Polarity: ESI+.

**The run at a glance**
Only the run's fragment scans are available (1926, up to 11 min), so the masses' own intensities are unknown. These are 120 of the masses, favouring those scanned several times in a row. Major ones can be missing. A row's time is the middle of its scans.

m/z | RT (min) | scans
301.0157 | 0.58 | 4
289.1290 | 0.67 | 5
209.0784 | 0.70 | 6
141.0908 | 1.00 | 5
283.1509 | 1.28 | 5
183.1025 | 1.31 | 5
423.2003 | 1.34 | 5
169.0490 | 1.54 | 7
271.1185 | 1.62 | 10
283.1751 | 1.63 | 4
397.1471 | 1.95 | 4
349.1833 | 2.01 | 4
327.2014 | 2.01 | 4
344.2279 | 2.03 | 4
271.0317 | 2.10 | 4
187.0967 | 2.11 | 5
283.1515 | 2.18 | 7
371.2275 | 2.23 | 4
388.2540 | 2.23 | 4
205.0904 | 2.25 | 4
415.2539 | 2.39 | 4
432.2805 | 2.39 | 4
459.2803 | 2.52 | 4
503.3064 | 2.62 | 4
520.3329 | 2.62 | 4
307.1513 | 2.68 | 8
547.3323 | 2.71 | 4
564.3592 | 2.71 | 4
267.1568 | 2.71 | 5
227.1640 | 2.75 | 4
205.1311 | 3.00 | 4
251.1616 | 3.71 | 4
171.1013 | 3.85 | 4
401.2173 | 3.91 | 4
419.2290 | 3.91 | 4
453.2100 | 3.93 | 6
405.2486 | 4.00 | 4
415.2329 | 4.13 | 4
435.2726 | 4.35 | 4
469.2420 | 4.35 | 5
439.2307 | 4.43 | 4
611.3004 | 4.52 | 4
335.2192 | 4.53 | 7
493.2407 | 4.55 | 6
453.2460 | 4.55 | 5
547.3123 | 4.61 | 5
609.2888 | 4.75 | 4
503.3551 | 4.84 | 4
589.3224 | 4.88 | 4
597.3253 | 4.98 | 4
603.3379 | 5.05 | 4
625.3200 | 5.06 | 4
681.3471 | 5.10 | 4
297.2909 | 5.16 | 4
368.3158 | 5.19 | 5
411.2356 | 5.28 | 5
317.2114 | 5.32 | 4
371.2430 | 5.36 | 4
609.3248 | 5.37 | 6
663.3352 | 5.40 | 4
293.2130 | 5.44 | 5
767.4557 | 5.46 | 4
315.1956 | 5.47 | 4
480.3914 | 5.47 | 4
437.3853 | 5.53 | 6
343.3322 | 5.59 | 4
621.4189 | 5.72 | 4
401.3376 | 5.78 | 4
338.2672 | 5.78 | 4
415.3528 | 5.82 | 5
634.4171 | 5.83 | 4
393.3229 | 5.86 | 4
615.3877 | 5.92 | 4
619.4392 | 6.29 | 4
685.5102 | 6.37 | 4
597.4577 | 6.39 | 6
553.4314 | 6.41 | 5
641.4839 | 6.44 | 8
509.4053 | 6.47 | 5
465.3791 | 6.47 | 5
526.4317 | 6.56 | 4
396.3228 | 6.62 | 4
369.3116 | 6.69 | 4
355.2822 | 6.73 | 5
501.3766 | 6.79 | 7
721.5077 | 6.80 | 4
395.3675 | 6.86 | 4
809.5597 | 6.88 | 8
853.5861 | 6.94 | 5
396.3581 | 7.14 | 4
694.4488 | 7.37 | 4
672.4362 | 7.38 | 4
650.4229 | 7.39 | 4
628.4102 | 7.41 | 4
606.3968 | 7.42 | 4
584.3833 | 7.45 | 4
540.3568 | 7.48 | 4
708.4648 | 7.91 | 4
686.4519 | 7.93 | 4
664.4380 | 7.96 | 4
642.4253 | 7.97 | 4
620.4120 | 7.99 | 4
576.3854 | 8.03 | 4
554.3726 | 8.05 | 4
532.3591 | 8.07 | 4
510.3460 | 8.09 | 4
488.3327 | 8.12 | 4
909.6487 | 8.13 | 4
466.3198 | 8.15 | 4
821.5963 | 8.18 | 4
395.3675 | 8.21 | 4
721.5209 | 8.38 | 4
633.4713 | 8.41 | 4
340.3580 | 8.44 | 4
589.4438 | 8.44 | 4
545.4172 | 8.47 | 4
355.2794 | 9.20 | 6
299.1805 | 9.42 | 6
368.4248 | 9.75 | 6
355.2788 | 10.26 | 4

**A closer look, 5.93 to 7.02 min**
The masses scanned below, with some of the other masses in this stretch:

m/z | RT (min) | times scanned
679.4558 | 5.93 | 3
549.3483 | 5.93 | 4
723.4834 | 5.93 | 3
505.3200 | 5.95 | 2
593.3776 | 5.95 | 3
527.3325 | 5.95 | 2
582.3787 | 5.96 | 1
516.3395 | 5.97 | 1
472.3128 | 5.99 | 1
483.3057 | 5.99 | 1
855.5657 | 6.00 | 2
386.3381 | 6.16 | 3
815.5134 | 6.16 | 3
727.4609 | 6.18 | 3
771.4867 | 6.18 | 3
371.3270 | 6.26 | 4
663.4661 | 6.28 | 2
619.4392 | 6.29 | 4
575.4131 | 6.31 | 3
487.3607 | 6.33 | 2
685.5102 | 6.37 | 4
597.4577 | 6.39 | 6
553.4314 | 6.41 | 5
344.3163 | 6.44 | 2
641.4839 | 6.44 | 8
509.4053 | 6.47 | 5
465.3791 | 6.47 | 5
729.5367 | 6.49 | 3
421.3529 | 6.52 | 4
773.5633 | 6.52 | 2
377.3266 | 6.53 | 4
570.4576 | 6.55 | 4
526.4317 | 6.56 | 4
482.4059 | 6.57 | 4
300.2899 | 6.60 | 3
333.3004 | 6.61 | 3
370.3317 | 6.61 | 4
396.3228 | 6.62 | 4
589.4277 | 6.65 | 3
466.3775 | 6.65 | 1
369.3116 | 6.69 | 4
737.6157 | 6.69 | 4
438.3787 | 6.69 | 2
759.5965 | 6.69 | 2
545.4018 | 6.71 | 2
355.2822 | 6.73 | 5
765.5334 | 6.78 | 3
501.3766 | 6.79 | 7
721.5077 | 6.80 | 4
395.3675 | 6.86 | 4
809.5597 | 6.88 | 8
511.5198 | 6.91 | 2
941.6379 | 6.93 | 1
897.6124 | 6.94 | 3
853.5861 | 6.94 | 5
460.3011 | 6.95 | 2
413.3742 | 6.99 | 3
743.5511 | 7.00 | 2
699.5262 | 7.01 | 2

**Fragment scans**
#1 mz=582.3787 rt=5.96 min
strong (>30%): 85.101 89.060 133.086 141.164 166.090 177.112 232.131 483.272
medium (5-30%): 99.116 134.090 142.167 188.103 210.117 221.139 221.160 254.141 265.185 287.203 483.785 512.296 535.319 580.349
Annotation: Small ions: 141.164 C10H21+, 133.086 C6H13O3+, 99.116 C7H15+, 85.101 C6H13+. Often a marker: 133.086 (polyethylene glycol unit); isomers are possible. No confident formula. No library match.

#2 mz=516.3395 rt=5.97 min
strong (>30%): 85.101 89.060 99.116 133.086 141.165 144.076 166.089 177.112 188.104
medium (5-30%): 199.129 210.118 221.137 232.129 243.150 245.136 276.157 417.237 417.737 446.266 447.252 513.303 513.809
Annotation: Small ions: 144.076 C5H10N3O2+, 133.086 C6H13O3+, 99.116 C7H15+, 89.060 C4H9O2+, 85.101 C6H13+. Often a marker: 133.086 (polyethylene glycol unit), 89.060 (polyethylene glycol unit); isomers are possible. No confident formula. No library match.

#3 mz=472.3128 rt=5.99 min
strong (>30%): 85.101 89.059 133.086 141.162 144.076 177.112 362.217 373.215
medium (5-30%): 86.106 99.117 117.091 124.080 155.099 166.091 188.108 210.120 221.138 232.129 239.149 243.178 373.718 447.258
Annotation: Small ions: 144.076 C5H10N3O2+, 133.086 C6H13O3+, 117.091 C6H13O2+, 99.117 C7H15+, 89.059 C4H9O2+, 85.101 C6H13+. Often a marker: 133.086 (polyethylene glycol unit), 89.059 (polyethylene glycol unit); isomers are possible. No confident formula. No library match.

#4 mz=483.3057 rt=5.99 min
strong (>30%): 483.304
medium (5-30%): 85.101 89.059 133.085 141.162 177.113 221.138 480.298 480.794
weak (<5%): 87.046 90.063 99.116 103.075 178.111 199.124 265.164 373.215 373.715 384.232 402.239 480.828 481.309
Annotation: Small ions: 99.116 C7H15+, 89.059 C4H9O2+, 85.101 C6H13+. Often a marker: 89.059 (polyethylene glycol unit); isomers are possible. No confident formula. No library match.

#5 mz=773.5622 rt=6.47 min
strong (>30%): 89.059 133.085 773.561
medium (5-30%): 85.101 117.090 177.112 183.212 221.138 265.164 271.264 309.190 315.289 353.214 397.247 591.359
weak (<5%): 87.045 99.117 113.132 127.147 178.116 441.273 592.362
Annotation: Small ions: 133.085 C6H13O3+, 127.147 C9H19+, 113.132 C8H17+, 99.117 C7H15+, 89.059 C4H9O2+, 85.101 C6H13+. Often a marker: 133.085 (polyethylene glycol unit), 89.059 (polyethylene glycol unit); isomers are possible. No confident formula. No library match.

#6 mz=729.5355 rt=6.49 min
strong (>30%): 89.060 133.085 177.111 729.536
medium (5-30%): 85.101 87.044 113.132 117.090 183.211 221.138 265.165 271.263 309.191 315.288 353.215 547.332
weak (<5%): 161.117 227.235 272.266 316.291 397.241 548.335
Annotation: [M+H]+ of C37H76O13; a weak lead is CCCCCCCCCCCCCOCCOCCOCCOCCOCCOCCOCCOCCOCCOCCOCCOCCO or something close to it. (p = 0.51). Class: Organooxygen compounds.
Chance of each structure for C37H76O13 [M+H]+: CCCCCCCCCCCCCOCCOCCOCCOCCOCCOCCOCCOCCOCCOCCOCCOCCO 36%; CC(C)CCCCCCCCCCOCCOCCOCCOCCOCCOCCOCCOCCOCCOCCOCCOCCO 6%; CCCCCCC(CCCCC)COCCOCCOCCOCCOCCOCCOCCOCCOCCOCCOCCOCCO 5%; CCCCCCCC(CCCCC)OCCOCCOCCOCCOCCOCCOCCOCCOCCOCCOCCOCCO 4%; something else 49%
Peak formulas, by exact mass: 729.536 = C37H77O13+ (precursor); 547.332 = C24H51O13+; 397.241 = C18H37O9+; 353.215 = C16H33O8+; 315.288 = C19H39O3+; 309.191 = C14H29O7+; 271.263 = C17H35O2+; 221.138 = C10H21O5+; 183.211 = C13H27+; 177.111 = C8H17O4+; 161.117 = C8H17O3+; 133.085 = C6H13O3+; 117.090 = C6H13O2+; 113.132 = C8H17+; 89.060 = C4H9O2+; 87.044 = C4H7O2+; 85.101 = C6H13+

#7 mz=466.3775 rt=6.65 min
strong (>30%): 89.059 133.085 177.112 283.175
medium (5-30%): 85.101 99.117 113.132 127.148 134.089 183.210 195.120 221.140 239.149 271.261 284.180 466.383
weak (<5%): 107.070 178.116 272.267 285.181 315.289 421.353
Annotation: Small ions: 133.085 C6H13O3+, 127.148 C9H19+, 113.132 C8H17+, 99.117 C7H15+, 89.059 C4H9O2+, 85.101 C6H13+. Often a marker: 133.085 (polyethylene glycol unit), 89.059 (polyethylene glycol unit); isomers are possible. No confident formula. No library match.

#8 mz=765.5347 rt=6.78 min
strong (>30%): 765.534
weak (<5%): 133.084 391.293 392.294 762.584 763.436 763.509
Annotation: Best ion formula, uncertain: C38H78NaO13+. This ion alone may not settle the call.

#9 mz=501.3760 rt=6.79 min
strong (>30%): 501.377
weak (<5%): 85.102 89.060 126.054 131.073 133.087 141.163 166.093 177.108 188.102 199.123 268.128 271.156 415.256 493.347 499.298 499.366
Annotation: Best ion formula, uncertain: C26H54NaO7+. This scan alone may not settle the call.

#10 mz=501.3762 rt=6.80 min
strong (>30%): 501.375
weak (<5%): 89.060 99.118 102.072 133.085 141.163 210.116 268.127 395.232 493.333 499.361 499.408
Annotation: Best ion formula, uncertain: C26H54NaO7+. This scan alone may not settle the call.

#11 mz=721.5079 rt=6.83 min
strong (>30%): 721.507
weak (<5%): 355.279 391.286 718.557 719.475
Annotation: Best ion formula, uncertain: C36H74NaO12+. This ion alone may not settle the call.

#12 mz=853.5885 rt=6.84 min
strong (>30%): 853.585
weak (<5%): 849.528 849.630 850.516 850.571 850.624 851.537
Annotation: Best ion formula, uncertain: C42H86NaO15+. This ion alone may not settle the call.

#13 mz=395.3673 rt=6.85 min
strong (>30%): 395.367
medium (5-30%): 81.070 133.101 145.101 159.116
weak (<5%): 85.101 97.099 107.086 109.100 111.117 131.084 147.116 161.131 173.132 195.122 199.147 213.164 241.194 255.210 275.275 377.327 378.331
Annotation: Best ion formula, uncertain: C29H47+. (p = 0.88). Class: Steroids and steroid derivatives.
Chance of each structure: Ikshusterol, CCC(CCC(C)C1CCC2C3C(O)C=C4CC(O)CCC4(C)C3CCC12C)C(C)C as [M+H-2H2O]+ 19%; Stigmast-4-ene-3,6-diol, CCC(CCC(C)C1CCC2C3CC(O)C4=CC(O)CCC4(C)C3CCC12C)C(C)C as [M+H-2H2O]+ 4%; CCC(CCC(C)C1CCC2C3C=CC4=CC=CCC4(C)C3CCC12C)C(C)C as [M+H]+ 4%; something else 73%
Peak formulas, by exact mass: 395.367 = C29H47+ (precursor); 255.210 = C19H27+; 241.194 = C18H25+; 213.164 = C16H21+; 199.147 = C15H19+; 173.132 = C13H17+; 161.131 = C12H17+; 159.116 = C12H15+; 147.116 = C11H15+; 145.101 = C11H13+; 133.101 = C10H13+; 111.117 = C8H15+; 109.100 = C8H13+; 107.086 = C8H11+; 85.101 = C6H13+; 81.070 = C6H9+

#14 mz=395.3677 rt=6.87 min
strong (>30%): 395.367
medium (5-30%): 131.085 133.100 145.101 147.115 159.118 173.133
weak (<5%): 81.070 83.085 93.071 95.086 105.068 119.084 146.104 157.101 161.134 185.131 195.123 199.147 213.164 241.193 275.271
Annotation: Best ion formula, uncertain: C29H47+. (p = 0.88). Class: Steroids and steroid derivatives.
Chance of each structure: Ikshusterol, CCC(CCC(C)C1CCC2C3C(O)C=C4CC(O)CCC4(C)C3CCC12C)C(C)C as [M+H-2H2O]+ 19%; Stigmast-4-ene-3,6-diol, CCC(CCC(C)C1CCC2C3CC(O)C4=CC(O)CCC4(C)C3CCC12C)C(C)C as [M+H-2H2O]+ 4%; CCC(CCC(C)C1CCC2C3C=CC4=CC=CCC4(C)C3CCC12C)C(C)C as [M+H]+ 4%; something else 73%
Peak formulas, by exact mass: 395.367 = C29H47+ (precursor); 275.271 = C20H35+; 241.193 = C18H25+; 213.164 = C16H21+; 199.147 = C15H19+; 185.131 = C14H17+; 173.133 = C13H17+; 157.101 = C12H13+; 145.101 = C11H13+; 133.100 = C10H13+; 131.085 = C10H11+; 119.084 = C9H11+; 95.086 = C7H11+; 83.085 = C6H11+; 81.070 = C6H9+

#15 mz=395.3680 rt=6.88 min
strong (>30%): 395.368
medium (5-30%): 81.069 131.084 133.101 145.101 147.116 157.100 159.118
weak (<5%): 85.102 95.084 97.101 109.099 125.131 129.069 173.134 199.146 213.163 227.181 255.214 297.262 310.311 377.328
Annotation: Best ion formula, uncertain: C29H47+. This scan alone may not settle the call. (p = 0.87).
Peak formulas, by exact mass: 395.368 = C29H47+ (precursor); 213.163 = C16H21+; 157.100 = C12H13+; 147.116 = C11H15+; 145.101 = C11H13+; 133.101 = C10H13+; 131.084 = C10H11+; 129.069 = C10H9+; 125.131 = C9H17+; 97.101 = C7H13+; 81.069 = C6H9+

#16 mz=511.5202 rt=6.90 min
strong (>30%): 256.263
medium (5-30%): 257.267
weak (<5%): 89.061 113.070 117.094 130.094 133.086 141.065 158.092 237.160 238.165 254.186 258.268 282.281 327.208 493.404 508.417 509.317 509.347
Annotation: The ion at 256.263 would be the monomer if this is a proton-bound dimer. Tentative formulas, best first: C32H67N2O2+ 0.64. Top candidate: [M+H]+ of C32H66N2O2. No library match.

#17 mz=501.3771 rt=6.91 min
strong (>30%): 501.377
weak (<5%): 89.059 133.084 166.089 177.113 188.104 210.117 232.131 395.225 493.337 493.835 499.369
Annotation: Best ion formula, uncertain: C26H54NaO7+. This ion alone may not settle the call.

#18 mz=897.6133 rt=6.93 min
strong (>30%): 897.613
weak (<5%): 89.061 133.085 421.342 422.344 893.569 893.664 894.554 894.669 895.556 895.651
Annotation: Best ion formula, uncertain: C44H90NaO16+. This ion alone may not settle the call.

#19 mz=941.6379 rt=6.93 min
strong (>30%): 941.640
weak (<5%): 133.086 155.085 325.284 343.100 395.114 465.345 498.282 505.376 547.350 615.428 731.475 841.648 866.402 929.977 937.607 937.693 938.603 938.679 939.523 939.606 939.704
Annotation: Small ions: 155.085 C12H11+, 133.086 C6H13O3+. Often a marker: 133.086 (polyethylene glycol unit); isomers are possible. No confident formula. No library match.

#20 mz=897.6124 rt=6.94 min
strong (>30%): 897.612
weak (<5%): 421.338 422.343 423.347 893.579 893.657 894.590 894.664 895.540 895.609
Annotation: Best ion formula, uncertain: C44H90NaO16+. This ion alone may not settle the call.

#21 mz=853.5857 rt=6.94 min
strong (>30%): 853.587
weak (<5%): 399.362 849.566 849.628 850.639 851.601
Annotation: Best ion formula, uncertain: C42H86NaO15+. This ion alone may not settle the call.

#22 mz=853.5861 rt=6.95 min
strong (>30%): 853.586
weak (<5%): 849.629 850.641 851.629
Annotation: Best ion formula, uncertain: C42H86NaO15+. This ion alone may not settle the call.

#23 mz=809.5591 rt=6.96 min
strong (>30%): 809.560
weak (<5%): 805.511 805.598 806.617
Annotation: Best ion formula, uncertain: C40H82NaO14+. This ion alone may not settle the call.

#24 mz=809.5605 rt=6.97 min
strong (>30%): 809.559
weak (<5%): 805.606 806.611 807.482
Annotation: Best ion formula, uncertain: C40H82NaO14+. This ion alone may not settle the call.

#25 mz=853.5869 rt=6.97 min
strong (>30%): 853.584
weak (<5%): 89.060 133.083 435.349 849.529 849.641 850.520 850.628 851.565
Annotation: Best ion formula, uncertain: C42H86NaO15+. This ion alone may not settle the call.

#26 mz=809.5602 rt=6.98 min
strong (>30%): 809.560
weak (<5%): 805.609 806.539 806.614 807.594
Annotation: Best ion formula, uncertain: C40H82NaO14+. This ion alone may not settle the call.

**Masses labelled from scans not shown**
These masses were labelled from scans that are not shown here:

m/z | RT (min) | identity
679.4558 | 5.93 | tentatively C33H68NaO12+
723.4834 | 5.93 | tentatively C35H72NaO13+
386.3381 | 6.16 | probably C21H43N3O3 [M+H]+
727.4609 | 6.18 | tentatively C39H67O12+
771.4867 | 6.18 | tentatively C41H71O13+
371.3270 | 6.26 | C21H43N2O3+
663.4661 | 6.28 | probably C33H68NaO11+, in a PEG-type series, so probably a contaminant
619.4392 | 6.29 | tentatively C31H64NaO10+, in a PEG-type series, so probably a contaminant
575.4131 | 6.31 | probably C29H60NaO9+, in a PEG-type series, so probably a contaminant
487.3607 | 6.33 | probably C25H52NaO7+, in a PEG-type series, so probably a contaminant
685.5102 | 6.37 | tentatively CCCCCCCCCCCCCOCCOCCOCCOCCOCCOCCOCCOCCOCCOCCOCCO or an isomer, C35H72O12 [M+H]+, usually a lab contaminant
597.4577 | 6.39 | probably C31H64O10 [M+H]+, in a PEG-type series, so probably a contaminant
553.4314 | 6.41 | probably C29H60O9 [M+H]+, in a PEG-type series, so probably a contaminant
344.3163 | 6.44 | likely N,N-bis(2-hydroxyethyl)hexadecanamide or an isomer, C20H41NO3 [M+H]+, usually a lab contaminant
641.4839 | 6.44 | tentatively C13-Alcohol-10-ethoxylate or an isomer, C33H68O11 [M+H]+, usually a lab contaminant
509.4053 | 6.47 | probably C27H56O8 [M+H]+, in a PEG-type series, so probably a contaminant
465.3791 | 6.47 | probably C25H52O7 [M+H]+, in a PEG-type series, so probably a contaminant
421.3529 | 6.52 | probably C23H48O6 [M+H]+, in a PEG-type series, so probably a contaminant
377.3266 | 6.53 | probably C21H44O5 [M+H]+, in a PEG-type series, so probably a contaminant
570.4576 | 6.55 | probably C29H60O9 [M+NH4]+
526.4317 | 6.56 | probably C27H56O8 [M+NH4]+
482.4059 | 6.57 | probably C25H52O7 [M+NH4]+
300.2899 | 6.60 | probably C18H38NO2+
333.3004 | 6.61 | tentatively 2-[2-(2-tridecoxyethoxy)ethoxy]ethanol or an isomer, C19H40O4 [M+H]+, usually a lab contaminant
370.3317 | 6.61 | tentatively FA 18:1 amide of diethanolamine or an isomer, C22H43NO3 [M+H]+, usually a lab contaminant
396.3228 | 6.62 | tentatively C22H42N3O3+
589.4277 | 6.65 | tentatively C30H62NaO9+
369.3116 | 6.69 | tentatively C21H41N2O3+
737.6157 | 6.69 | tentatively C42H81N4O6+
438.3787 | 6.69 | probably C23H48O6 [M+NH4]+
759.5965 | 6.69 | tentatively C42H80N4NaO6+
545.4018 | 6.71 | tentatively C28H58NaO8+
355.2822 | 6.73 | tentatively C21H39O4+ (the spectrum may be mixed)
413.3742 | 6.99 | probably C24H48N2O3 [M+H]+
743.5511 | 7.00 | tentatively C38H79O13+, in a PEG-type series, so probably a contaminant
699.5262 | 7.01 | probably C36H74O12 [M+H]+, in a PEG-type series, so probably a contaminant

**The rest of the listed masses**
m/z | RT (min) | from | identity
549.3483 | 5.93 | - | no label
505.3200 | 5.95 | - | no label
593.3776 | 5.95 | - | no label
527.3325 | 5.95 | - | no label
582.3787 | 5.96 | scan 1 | no label
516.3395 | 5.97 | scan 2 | no label
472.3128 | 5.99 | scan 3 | no label
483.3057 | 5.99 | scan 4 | no label
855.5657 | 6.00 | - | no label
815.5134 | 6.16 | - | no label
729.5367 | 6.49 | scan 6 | tentatively CCCCCCCCCCCCCOCCOCCOCCOCCOCCOCCOCCOCCOCCOCCOCCOCCO or an isomer, C37H76O13 [M+H]+, usually a lab contaminant
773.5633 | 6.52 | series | probably a PEG-type polymer or detergent, in a series 44.026 Da apart in neutral mass
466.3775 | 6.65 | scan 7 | no label
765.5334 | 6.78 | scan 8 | tentatively C38H78NaO13+
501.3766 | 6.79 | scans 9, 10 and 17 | tentatively C26H54NaO7+
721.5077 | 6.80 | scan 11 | tentatively C36H74NaO12+
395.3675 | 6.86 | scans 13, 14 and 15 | tentatively C29H47+
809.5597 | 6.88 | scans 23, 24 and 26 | tentatively C40H82NaO14+
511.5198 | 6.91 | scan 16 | no label
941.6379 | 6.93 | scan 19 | no label
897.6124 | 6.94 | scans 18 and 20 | tentatively C44H90NaO16+
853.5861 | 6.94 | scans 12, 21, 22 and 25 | tentatively C42H86NaO15+
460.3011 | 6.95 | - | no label